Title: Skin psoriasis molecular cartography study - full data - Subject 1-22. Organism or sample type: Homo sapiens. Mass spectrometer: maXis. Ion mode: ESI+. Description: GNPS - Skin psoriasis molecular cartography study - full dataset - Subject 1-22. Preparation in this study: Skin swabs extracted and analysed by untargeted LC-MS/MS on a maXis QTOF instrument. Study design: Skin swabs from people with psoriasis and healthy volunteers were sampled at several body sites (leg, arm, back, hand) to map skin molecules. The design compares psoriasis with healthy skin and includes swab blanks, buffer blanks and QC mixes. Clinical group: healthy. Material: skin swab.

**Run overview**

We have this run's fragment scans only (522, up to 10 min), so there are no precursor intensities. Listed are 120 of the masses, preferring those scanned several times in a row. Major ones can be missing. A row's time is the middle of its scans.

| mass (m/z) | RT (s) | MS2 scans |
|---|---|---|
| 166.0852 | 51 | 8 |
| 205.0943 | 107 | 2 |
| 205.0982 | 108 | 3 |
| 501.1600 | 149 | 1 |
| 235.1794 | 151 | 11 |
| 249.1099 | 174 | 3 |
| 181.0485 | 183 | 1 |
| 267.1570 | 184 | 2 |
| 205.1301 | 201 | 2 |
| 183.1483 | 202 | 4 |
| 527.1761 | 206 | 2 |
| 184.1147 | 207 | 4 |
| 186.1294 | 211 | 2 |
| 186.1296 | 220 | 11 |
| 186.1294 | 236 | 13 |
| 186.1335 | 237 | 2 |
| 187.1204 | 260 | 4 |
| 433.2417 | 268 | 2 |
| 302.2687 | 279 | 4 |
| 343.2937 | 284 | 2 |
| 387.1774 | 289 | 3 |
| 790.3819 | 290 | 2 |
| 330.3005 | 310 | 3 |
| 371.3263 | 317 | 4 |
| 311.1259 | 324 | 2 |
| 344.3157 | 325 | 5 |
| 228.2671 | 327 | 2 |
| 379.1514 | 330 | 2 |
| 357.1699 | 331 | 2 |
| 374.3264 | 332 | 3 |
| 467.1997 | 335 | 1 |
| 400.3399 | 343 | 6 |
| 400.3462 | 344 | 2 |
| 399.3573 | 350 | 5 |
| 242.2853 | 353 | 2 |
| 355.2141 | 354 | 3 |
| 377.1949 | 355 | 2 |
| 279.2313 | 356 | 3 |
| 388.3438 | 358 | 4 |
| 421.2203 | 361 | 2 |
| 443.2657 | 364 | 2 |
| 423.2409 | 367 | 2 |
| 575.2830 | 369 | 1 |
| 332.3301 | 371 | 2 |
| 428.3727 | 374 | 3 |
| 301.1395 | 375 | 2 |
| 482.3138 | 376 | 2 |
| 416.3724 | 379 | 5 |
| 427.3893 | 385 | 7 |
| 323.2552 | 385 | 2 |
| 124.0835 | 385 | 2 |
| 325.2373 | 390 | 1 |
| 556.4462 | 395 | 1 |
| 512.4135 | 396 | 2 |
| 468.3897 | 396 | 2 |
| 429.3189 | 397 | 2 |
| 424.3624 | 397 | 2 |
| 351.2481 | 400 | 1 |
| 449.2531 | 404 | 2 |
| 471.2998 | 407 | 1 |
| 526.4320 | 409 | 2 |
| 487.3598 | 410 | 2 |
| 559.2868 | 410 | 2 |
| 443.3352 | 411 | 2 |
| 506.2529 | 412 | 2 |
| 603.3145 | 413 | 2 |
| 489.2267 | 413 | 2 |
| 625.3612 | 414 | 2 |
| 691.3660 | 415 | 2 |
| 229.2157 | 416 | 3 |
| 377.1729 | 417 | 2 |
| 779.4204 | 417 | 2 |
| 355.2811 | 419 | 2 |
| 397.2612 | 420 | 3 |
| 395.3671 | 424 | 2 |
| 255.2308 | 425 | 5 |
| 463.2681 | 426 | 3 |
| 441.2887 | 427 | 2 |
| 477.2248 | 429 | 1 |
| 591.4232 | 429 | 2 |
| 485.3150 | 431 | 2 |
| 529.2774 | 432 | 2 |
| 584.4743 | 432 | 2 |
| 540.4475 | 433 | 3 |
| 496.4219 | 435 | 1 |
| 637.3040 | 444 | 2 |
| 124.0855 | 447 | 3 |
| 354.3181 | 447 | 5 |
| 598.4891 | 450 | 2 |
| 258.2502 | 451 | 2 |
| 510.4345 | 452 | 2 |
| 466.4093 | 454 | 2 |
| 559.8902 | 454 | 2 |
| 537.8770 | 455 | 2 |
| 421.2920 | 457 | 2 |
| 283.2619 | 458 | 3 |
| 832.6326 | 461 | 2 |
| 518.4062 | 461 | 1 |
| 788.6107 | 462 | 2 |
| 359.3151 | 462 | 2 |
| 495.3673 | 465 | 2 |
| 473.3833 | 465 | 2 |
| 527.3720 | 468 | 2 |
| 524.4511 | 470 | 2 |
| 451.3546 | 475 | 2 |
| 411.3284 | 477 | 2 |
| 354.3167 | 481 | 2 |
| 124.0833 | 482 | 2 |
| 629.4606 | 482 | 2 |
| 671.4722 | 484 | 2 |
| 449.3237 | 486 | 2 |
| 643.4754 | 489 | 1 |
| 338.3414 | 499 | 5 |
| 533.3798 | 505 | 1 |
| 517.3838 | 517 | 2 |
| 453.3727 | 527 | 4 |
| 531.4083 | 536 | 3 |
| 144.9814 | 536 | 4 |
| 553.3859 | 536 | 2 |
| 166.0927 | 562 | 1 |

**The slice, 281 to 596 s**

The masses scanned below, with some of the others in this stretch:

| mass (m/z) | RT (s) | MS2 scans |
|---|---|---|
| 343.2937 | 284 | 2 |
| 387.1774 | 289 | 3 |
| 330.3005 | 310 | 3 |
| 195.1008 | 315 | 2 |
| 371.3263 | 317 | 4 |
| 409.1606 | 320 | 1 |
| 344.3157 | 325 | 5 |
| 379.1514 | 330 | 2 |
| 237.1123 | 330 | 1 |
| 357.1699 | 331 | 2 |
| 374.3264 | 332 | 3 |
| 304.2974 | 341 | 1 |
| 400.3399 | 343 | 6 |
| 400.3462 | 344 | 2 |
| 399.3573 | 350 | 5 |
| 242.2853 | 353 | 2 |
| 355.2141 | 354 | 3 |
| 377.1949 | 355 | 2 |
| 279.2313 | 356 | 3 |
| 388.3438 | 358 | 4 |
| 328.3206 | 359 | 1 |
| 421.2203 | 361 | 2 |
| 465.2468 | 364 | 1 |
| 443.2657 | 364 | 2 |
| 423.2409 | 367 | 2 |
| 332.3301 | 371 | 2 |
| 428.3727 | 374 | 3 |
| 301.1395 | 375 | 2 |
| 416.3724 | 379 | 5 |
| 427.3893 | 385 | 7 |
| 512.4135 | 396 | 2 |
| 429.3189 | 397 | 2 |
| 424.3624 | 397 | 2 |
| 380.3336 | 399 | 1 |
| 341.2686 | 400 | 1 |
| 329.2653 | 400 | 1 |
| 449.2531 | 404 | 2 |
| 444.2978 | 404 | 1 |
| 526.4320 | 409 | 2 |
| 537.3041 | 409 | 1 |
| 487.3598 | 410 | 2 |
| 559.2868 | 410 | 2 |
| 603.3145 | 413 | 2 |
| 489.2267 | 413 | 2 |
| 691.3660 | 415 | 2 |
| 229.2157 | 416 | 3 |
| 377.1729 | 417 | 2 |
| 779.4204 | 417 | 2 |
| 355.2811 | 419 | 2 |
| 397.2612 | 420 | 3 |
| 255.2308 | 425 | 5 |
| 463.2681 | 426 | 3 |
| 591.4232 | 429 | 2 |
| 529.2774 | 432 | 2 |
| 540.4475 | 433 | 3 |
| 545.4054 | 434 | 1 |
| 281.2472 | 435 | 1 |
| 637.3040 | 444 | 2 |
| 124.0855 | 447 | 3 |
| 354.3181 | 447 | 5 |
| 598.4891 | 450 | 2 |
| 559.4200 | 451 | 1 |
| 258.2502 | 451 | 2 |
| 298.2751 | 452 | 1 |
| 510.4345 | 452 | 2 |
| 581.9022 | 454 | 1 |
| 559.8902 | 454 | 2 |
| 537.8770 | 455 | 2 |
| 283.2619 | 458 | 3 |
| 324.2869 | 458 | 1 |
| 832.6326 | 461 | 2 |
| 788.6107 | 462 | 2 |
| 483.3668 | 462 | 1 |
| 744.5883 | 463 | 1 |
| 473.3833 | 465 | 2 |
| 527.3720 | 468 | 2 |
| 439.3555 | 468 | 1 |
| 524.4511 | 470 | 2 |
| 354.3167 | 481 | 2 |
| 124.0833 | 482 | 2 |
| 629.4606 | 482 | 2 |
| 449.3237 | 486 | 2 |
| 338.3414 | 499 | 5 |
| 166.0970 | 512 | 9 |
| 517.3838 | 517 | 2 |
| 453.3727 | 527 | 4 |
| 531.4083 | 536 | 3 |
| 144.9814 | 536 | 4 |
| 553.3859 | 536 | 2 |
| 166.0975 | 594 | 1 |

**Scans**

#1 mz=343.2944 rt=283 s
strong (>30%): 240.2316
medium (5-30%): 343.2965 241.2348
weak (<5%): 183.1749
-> The ion is C19H39N2O3+. Likely class: Carboxylic acids and derivatives.
Assigned peaks:
  343.2965 = C19H39N2O3+ precursor
  240.2316 = C15H30NO+

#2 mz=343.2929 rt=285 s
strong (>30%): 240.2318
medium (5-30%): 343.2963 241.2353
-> Tentative composition C19H39N2O3+.
Assigned peaks:
  343.2963 = C19H39N2O3+ precursor
  240.2318 = C15H30NO+

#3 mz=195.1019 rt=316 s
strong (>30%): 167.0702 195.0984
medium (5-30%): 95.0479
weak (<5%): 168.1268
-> C11H15O3+; most likely C11H14O3 as [M+H]+. No structure assigned.
Ranked candidates for C11H14O3 [M+H]+:
  6-methoxy-8-methyl-3,4-dihydro-2H-chromen-7-ol, COc1cc2c(c(C)c1O)OCCC2 (15%)
  ethyl 3-oxobicyclo[2.2.2]oct-4-ene-2-carboxylate, CCOC(=O)C1C(=O)C2=CCC1CC2 (3%)
  not listed (82%)
Assigned peaks:
  167.0702 = C9H11O3+ loss of C2H4
  95.0479 = C6H7O+

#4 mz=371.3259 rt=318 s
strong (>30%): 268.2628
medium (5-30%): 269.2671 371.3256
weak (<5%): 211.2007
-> The ion is C21H43N2O3+.
Assigned peaks:
  371.3256 = C21H43N2O3+ precursor
  268.2628 = C17H34NO+

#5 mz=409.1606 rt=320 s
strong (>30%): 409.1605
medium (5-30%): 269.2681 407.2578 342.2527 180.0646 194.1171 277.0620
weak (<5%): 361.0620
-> The ion is C22H26NaO6+. This ion alone may not settle the call.

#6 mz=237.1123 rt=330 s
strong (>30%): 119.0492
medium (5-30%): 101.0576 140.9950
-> The ion is C13H17O4+. Likely class: Benzene and substituted derivatives.
Assigned peaks:
  119.0492 = C8H7O+

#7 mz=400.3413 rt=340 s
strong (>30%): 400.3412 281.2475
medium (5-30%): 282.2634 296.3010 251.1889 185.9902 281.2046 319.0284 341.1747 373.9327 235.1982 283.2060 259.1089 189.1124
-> The ion is C23H46NO4+.
Assigned peaks:
  400.3412 = C23H46NO4+ precursor
  281.2475 = C18H33O2+
  189.1124 = C9H17O4+

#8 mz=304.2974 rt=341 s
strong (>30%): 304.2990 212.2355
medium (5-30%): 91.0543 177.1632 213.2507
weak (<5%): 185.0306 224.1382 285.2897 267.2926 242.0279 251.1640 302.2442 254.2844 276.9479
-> Tentatively Benzododecinium, CCCCCCCCCCCC[N+](C)(C)Cc1ccccc1 or a related isomer (C21H38N, [M]+).
Ranked candidates for C21H38N [M]+:
  Benzododecinium, CCCCCCCCCCCC[N+](C)(C)Cc1ccccc1 (43%)
  not listed (57%)
Assigned peaks:
  304.2990 = C21H38N+ precursor
  254.2844 = C17H36N+ loss of C4H2
  212.2355 = C14H30N+ loss of C7H8
  177.1632 = C13H21+
  91.0543 = C7H7+

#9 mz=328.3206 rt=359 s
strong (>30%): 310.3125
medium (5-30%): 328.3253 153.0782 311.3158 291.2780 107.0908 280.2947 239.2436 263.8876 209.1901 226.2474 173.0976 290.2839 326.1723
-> The ion is C20H42NO2+.
Ranked candidates for C20H41NO2 [M+H]+:
  N,N-Dimethylsphingosine, CCCCCCCCCCCCCC=CC(O)C(CO)N(C)C (17%)
  6-(tetradecylamino)hexanoic acid, CCCCCCCCCCCCCCNCCCCCC(=O)O (10%)
  2-aminoicosanoic acid, CCCCCCCCCCCCCCCCCCC(N)C(=O)O (7%)
  not listed (66%)
Assigned peaks:
  310.3125 = C20H40NO+ loss of H2O

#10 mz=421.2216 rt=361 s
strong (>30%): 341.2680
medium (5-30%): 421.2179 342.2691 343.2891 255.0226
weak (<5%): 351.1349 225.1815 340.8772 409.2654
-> C18H38NaO7S+; most likely C18H38O7S as [M+Na]+. No structure assigned. Likely class: Organic sulfuric acids and derivatives.
Ranked candidates for C18H38O7S [M+Na]+:
  2-[2-(2-dodecoxyethoxy)ethoxy]ethyl hydrogen sulfate, CCCCCCCCCCCCOCCOCCOCCOS(=O)(=O)O (51%)
  not listed (49%)
Assigned peaks:
  421.2179 = C18H38NaO7S+ precursor
  341.2680 = C18H38NaO4+ loss of SO3
  225.1815 = C12H26NaO2+

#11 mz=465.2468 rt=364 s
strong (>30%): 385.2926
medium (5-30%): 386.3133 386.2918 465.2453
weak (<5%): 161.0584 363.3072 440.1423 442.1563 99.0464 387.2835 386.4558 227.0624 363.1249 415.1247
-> Tentatively CCCCCCCCCCCCOCCOCCOCCOCCOS(=O)(=O)O or a related isomer (C20H42O8S, [M+Na]+). This scan alone may not settle the call.
Assigned peaks:
  465.2453 = C20H42NaO8S+ precursor
  385.2926 = C20H42NaO5+ loss of SO3
  161.0584 = C10H9O2+

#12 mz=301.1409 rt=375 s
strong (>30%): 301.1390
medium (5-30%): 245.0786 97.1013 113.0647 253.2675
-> The ion is C16H22NaO4+.
Assigned peaks:
  301.1390 = C16H22NaO4+ precursor
  245.0786 = C12H14NaO4+ loss of C4H8
  97.1013 = C7H13+

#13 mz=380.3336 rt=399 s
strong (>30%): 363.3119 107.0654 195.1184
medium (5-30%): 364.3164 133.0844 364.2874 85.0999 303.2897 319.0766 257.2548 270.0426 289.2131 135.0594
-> Tentative composition C20H46NO5+. This scan alone may not settle the call.

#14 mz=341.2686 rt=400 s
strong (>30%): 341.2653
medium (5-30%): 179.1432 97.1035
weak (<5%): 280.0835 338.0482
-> The ion is C20H37O4+.
Assigned peaks:
  341.2653 = C20H37O4+ precursor
  179.1432 = C12H19O+

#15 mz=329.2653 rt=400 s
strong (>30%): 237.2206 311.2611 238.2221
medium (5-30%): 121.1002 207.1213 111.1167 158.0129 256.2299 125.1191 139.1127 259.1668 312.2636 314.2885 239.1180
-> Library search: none. No confident formula. By mass alone: 139.1127 C9H15O+, 111.1167 C8H15+.

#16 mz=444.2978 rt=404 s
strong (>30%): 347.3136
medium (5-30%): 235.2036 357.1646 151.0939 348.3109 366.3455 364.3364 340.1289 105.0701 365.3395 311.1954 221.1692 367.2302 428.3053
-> The ion is C20H46NO7S+. This ion alone may not settle the call.
Assigned peaks:
  348.3109 = C19H42NO4+ loss of CH4O3S
  347.3136 = C20H43O4+ loss of H3NO3S
  235.2036 = C16H27O+
  105.0701 = C8H9+

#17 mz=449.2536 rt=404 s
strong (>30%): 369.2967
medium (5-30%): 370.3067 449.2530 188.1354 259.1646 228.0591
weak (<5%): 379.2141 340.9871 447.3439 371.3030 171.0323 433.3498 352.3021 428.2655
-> Likely 2-[2-(2-tetradecoxyethoxy)ethoxy]ethyl hydrogen sulfate, CCCCCCCCCCCCCCOCCOCCOCCOS(=O)(=O)O or a close isomer (C20H42O7S, [M+Na]+). Likely class: Organic sulfuric acids and derivatives.
Assigned peaks:
  449.2530 = C20H42NaO7S+ precursor
  379.2141 = C18H35O6S+
  369.2967 = C20H42NaO4+ loss of SO3

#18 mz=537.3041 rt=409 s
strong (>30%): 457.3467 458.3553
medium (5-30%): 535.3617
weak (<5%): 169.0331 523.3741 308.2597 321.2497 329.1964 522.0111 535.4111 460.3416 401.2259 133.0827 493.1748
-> Tentatively CCCCCCCCCCCCCCOCCOCCOCCOCCOCCOS(=O)(=O)O or a related isomer (C24H50O9S, [M+Na]+). Likely class: Organic sulfuric acids and derivatives. This ion alone may not settle the call.
Assigned peaks:
  457.3467 = C24H50NaO6+ loss of SO3
  169.0331 = C4H9O7+

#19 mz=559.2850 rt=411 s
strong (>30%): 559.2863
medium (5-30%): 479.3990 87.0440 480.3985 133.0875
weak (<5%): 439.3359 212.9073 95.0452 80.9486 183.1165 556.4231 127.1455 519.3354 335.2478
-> Appears at about the same time as scan 18, and the two masses fit one molecule, C24H50O9S, as [M+Na]+ there and [M+2Na-H]+ here. Without that clue: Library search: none. No confident formula. By mass alone: 87.0440 C4H7O2+.

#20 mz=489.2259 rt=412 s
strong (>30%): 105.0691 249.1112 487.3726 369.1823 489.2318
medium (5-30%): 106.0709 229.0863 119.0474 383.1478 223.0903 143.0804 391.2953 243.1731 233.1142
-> The ion is C30H33O6+. This ion alone may not settle the call.
Assigned peaks:
  489.2318 = C30H33O6+ precursor
  383.1478 = C22H23O6+
  369.1823 = C26H25O2+
  249.1112 = C14H17O4+
  243.1731 = C17H23O+
  229.0863 = C14H13O3+
  105.0691 = C8H9+

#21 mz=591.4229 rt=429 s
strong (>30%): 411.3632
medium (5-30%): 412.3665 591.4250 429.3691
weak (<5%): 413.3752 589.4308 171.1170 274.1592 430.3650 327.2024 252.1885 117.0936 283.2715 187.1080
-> C35H59O7+; most likely C35H58O7 as [M+H]+. No structure assigned.
Ranked candidates for C35H58O7 [M+H]+:
  CCC(CCC(C)C1CCC2C3C(=O)C=C4CC(OC5OC(CO)C(O)C(O)C5O)CCC4(C)C3CCC12C)C(C)C (47%)
  not listed (53%)
Assigned peaks:
  591.4250 = C35H59O7+ precursor
  429.3691 = C29H49O2+
  413.3752 = C29H49O+
  411.3632 = C29H47O+

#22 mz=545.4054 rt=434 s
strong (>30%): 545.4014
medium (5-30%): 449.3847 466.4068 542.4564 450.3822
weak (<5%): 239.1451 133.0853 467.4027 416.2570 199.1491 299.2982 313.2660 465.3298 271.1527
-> Tentative composition C28H58NaO8+. This ion alone may not settle the call.

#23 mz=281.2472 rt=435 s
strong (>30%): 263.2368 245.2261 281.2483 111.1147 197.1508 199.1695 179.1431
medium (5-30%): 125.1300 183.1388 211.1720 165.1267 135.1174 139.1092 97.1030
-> The ion is C18H33O2+.
Assigned peaks:
  281.2483 = C18H33O2+ precursor
  263.2368 = C18H31O+ loss of H2O
  245.2261 = C18H29+ loss of 2 H2O
  199.1695 = C12H23O2+ loss of C6H10
  183.1388 = C11H19O2+ loss of C7H14
  179.1431 = C12H19O+
  165.1267 = C11H17O+
  135.1174 = C10H15+

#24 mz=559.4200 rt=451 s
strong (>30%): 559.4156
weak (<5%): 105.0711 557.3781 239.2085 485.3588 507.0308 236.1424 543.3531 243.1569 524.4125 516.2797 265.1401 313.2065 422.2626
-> Tentative composition C29H60NaO8+. This ion alone may not settle the call.

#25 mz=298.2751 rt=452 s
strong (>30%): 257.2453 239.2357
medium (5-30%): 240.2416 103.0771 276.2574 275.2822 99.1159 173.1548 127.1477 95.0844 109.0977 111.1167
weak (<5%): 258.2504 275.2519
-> The ion is C18H36NO2+.
Assigned peaks:
  257.2453 = C16H33O2+ loss of C2H3N
  239.2357 = C16H31O+ loss of C2H5NO
  127.1477 = C9H19+
  111.1167 = C8H15+
  99.1159 = C7H15+
  95.0844 = C7H11+

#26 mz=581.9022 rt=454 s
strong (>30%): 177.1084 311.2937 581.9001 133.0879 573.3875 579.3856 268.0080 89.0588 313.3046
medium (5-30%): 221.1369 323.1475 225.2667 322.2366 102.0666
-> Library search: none. No confident formula. By mass alone: 89.0588 C4H9O2+.

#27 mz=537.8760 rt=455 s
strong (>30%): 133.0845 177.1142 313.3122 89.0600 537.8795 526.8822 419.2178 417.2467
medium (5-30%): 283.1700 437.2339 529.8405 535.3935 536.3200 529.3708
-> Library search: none. No confident formula. By mass alone: 89.0600 C4H9O2+.

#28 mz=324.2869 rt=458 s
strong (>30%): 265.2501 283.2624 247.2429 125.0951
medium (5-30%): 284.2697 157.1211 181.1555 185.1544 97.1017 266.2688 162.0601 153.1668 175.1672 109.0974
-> Tentative composition C20H38NO2+. This scan alone may not settle the call.

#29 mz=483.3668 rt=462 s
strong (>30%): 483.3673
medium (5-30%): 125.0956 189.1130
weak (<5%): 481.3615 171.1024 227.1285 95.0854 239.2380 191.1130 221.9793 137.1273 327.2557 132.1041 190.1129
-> The ion is C28H51O6+. Possibly formed in the source.
Assigned peaks:
  483.3673 = C28H51O6+ precursor
  239.2380 = C16H31O+
  227.1285 = C12H19O4+
  189.1130 = C9H17O4+
  171.1024 = C9H15O3+
  125.0956 = C8H13O+
  95.0854 = C7H11+

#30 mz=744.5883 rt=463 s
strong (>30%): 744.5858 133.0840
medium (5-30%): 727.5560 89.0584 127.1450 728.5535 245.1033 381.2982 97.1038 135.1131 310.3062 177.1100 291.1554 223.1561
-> Tentative composition C38H82NO12+. This scan alone may not settle the call.

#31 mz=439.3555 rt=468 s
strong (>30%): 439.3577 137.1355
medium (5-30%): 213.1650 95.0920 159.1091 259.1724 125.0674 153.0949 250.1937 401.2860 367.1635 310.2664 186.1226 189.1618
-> The ion is C30H47O2+. This scan alone may not settle the call. Much of the strong signal is not assigned to this ion.

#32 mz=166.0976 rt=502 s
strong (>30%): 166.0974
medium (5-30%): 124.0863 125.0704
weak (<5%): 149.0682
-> The ion is C8H12N3O+.
Assigned peaks:
  166.0974 = C8H12N3O+ precursor
  125.0704 = C6H9N2O+ loss of C2H3N
  124.0863 = C6H10N3+ loss of C2H2O

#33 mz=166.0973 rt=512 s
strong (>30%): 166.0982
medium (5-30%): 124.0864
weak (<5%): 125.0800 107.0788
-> C8H12N3O+; most likely C8H11N3O as [M+H]+. No structure assigned.
Assigned peaks:
  166.0982 = C8H12N3O+ precursor
  124.0864 = C6H10N3+ loss of C2H2O

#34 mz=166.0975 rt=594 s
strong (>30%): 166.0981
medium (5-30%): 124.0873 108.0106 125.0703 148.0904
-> C8H12N3O+; most likely C8H11N3O as [M+H]+. No structure assigned.
Ranked candidates for C8H11N3O [M+H]+:
  CC(=O)Nc1cc(C)cc(N)n1 (in silico) (8%)
  N-(5-amino-6-methyl-2-pyridinyl)acetamide, CC(=O)Nc1ccc(N)c(C)n1 (5%)
  CC(=O)Nc1nc(N)ccc1C (in silico) (4%)
  CC(=O)Nc1ccc(C)c(N)n1 (in silico) (3%)
  not listed (80%)
Assigned peaks:
  166.0981 = C8H12N3O+ precursor
  125.0703 = C6H9N2O+ loss of C2H3N
  124.0873 = C6H10N3+ loss of C2H2O

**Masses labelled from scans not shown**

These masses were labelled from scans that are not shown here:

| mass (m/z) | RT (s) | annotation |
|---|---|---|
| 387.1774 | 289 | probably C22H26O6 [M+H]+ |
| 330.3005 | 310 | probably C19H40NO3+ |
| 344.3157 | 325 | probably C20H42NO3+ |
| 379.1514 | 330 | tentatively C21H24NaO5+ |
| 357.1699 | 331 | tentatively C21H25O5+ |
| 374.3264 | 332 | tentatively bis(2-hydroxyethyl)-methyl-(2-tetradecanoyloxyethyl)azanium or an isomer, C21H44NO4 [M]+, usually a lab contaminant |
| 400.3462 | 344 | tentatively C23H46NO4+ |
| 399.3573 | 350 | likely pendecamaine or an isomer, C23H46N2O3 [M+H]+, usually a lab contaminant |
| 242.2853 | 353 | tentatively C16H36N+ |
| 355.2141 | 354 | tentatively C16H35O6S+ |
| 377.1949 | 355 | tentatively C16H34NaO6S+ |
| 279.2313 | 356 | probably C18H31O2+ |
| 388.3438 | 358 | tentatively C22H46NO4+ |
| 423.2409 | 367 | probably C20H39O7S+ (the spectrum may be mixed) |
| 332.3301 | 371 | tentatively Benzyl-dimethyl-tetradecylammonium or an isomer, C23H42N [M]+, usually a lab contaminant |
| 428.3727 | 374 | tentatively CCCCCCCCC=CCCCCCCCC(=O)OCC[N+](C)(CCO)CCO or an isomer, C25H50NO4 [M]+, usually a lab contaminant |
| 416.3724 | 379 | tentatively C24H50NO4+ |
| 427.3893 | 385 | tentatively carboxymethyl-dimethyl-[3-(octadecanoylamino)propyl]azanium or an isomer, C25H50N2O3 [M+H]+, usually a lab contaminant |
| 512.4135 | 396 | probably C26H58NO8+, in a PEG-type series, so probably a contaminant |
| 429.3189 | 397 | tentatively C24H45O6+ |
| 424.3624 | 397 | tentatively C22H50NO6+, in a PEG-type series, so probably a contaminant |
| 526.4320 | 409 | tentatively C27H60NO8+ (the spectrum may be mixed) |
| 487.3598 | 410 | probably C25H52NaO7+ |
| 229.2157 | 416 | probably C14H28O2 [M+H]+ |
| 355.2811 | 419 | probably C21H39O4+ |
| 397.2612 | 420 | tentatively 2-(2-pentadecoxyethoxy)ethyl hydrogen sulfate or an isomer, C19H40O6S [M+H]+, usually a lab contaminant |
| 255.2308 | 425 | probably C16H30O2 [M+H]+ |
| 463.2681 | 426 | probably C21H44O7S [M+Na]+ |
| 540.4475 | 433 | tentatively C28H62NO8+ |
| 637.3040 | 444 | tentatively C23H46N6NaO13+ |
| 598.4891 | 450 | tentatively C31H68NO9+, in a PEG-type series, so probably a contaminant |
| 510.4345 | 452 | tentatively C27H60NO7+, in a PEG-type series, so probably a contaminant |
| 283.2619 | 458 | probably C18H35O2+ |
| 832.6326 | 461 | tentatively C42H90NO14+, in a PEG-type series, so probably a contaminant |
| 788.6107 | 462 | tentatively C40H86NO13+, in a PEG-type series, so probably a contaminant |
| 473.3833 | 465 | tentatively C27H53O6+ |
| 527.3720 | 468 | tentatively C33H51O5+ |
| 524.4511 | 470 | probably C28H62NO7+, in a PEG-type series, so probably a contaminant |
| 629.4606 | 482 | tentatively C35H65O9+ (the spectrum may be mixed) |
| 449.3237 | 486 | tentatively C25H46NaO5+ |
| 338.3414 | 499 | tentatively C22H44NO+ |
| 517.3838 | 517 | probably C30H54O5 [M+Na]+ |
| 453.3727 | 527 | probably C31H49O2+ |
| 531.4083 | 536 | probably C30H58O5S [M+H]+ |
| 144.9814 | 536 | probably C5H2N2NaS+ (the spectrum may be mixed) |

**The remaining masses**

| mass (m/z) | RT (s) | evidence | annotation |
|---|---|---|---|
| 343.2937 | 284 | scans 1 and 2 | C19H39N2O3+ |
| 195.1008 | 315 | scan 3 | probably C11H14O3 [M+H]+ |
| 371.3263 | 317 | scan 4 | C21H43N2O3+ |
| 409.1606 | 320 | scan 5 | probably C22H26NaO6+ |
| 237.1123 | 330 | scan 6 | C13H17O4+ |
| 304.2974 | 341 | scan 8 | tentatively Benzododecinium or an isomer, C21H38N [M]+, usually a lab contaminant |
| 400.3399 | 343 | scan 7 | C23H46NO4+ |
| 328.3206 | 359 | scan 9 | C20H42NO2+ |
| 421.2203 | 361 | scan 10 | probably C18H38O7S [M+Na]+ |
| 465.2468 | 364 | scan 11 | tentatively CCCCCCCCCCCCOCCOCCOCCOCCOS(=O)(=O)O or an isomer, C20H42O8S [M+Na]+, usually a lab contaminant |
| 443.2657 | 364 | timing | probably [M+H]+ of the molecule that gives 465.2468 (tentatively CCCCCCCCCCCCOCCOCCOCCOCCOS(=O)(=O)O or an isomer), usually a lab contaminant |
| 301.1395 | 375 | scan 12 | C16H22NaO4+ |
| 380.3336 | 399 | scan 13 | tentatively C20H46NO5+, in a PEG-type series, so probably a contaminant |
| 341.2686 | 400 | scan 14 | C20H37O4+ |
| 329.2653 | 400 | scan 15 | no label |
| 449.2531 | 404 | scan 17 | likely 2-[2-(2-tetradecoxyethoxy)ethoxy]ethyl hydrogen sulfate or an isomer, C20H42O7S [M+Na]+, usually a lab contaminant |
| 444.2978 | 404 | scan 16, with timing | probably [M+NH4]+ of the molecule that gives 449.2531 (C20H42O7S), usually a lab contaminant |
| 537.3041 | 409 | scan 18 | tentatively CCCCCCCCCCCCCCOCCOCCOCCOCCOCCOS(=O)(=O)O or an isomer, C24H50O9S [M+Na]+, usually a lab contaminant |
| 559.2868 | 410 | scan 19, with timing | probably [M+2Na-H]+ of the molecule that gives 537.3041 (tentatively CCCCCCCCCCCCCCOCCOCCOCCOCCOCCOS(=O)(=O)O or an isomer), usually a lab contaminant |
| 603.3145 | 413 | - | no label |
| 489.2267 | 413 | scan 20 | probably C30H33O6+ |
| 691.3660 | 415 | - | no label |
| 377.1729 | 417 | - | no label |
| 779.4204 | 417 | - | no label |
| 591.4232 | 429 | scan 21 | probably C35H58O7 [M+H]+ |
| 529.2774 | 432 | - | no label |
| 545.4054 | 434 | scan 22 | tentatively C28H58NaO8+ |
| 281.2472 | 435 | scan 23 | C18H33O2+ |
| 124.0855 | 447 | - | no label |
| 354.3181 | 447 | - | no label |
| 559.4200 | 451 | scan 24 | tentatively C29H60NaO8+ |
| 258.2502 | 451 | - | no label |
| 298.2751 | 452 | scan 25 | C18H36NO2+ |
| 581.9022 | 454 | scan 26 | no label |
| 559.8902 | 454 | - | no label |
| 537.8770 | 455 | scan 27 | no label |
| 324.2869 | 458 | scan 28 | tentatively C20H38NO2+ |
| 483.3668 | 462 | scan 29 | probably C28H51O6+ |
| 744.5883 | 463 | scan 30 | tentatively C38H82NO12+, in a PEG-type series, so probably a contaminant |
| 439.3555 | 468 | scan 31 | probably C30H47O2+ (the spectrum may be mixed) |
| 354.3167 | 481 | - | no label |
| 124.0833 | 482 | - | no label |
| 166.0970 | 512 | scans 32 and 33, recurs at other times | probably C8H11N3O [M+H]+ (perhaps background, or a peak's tail) |
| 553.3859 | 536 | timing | probably [M+Na]+ of the molecule that gives 531.4083 (C30H58O5S) |
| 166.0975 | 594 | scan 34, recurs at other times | probably C8H11N3O [M+H]+ (perhaps background, or a peak's tail) |

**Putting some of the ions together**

- At 364 s, 2 masses probably come from one molecule, tentatively CCCCCCCCCCCCOCCOCCOCCOCCOS(=O)(=O)O or an isomer (C20H42O8S), usually a lab contaminant: 465.2468 [M+Na]+ and 443.2657 [M+H]+.
- At 404 s, 2 masses probably come from one molecule, likely 2-[2-(2-tetradecoxyethoxy)ethoxy]ethyl hydrogen sulfate or an isomer (C20H42O7S), usually a lab contaminant: 449.2531 [M+Na]+ and 444.2978 [M+NH4]+.
- At 409 s, 2 masses probably come from one molecule, tentatively CCCCCCCCCCCCCCOCCOCCOCCOCCOCCOS(=O)(=O)O or an isomer (C24H50O9S), usually a lab contaminant: 537.3041 [M+Na]+ and 559.2868 [M+2Na-H]+.
- At 536 s, 2 masses probably come from one molecule, C30H58O5S: 531.4083 [M+H]+ and 553.3859 [M+Na]+.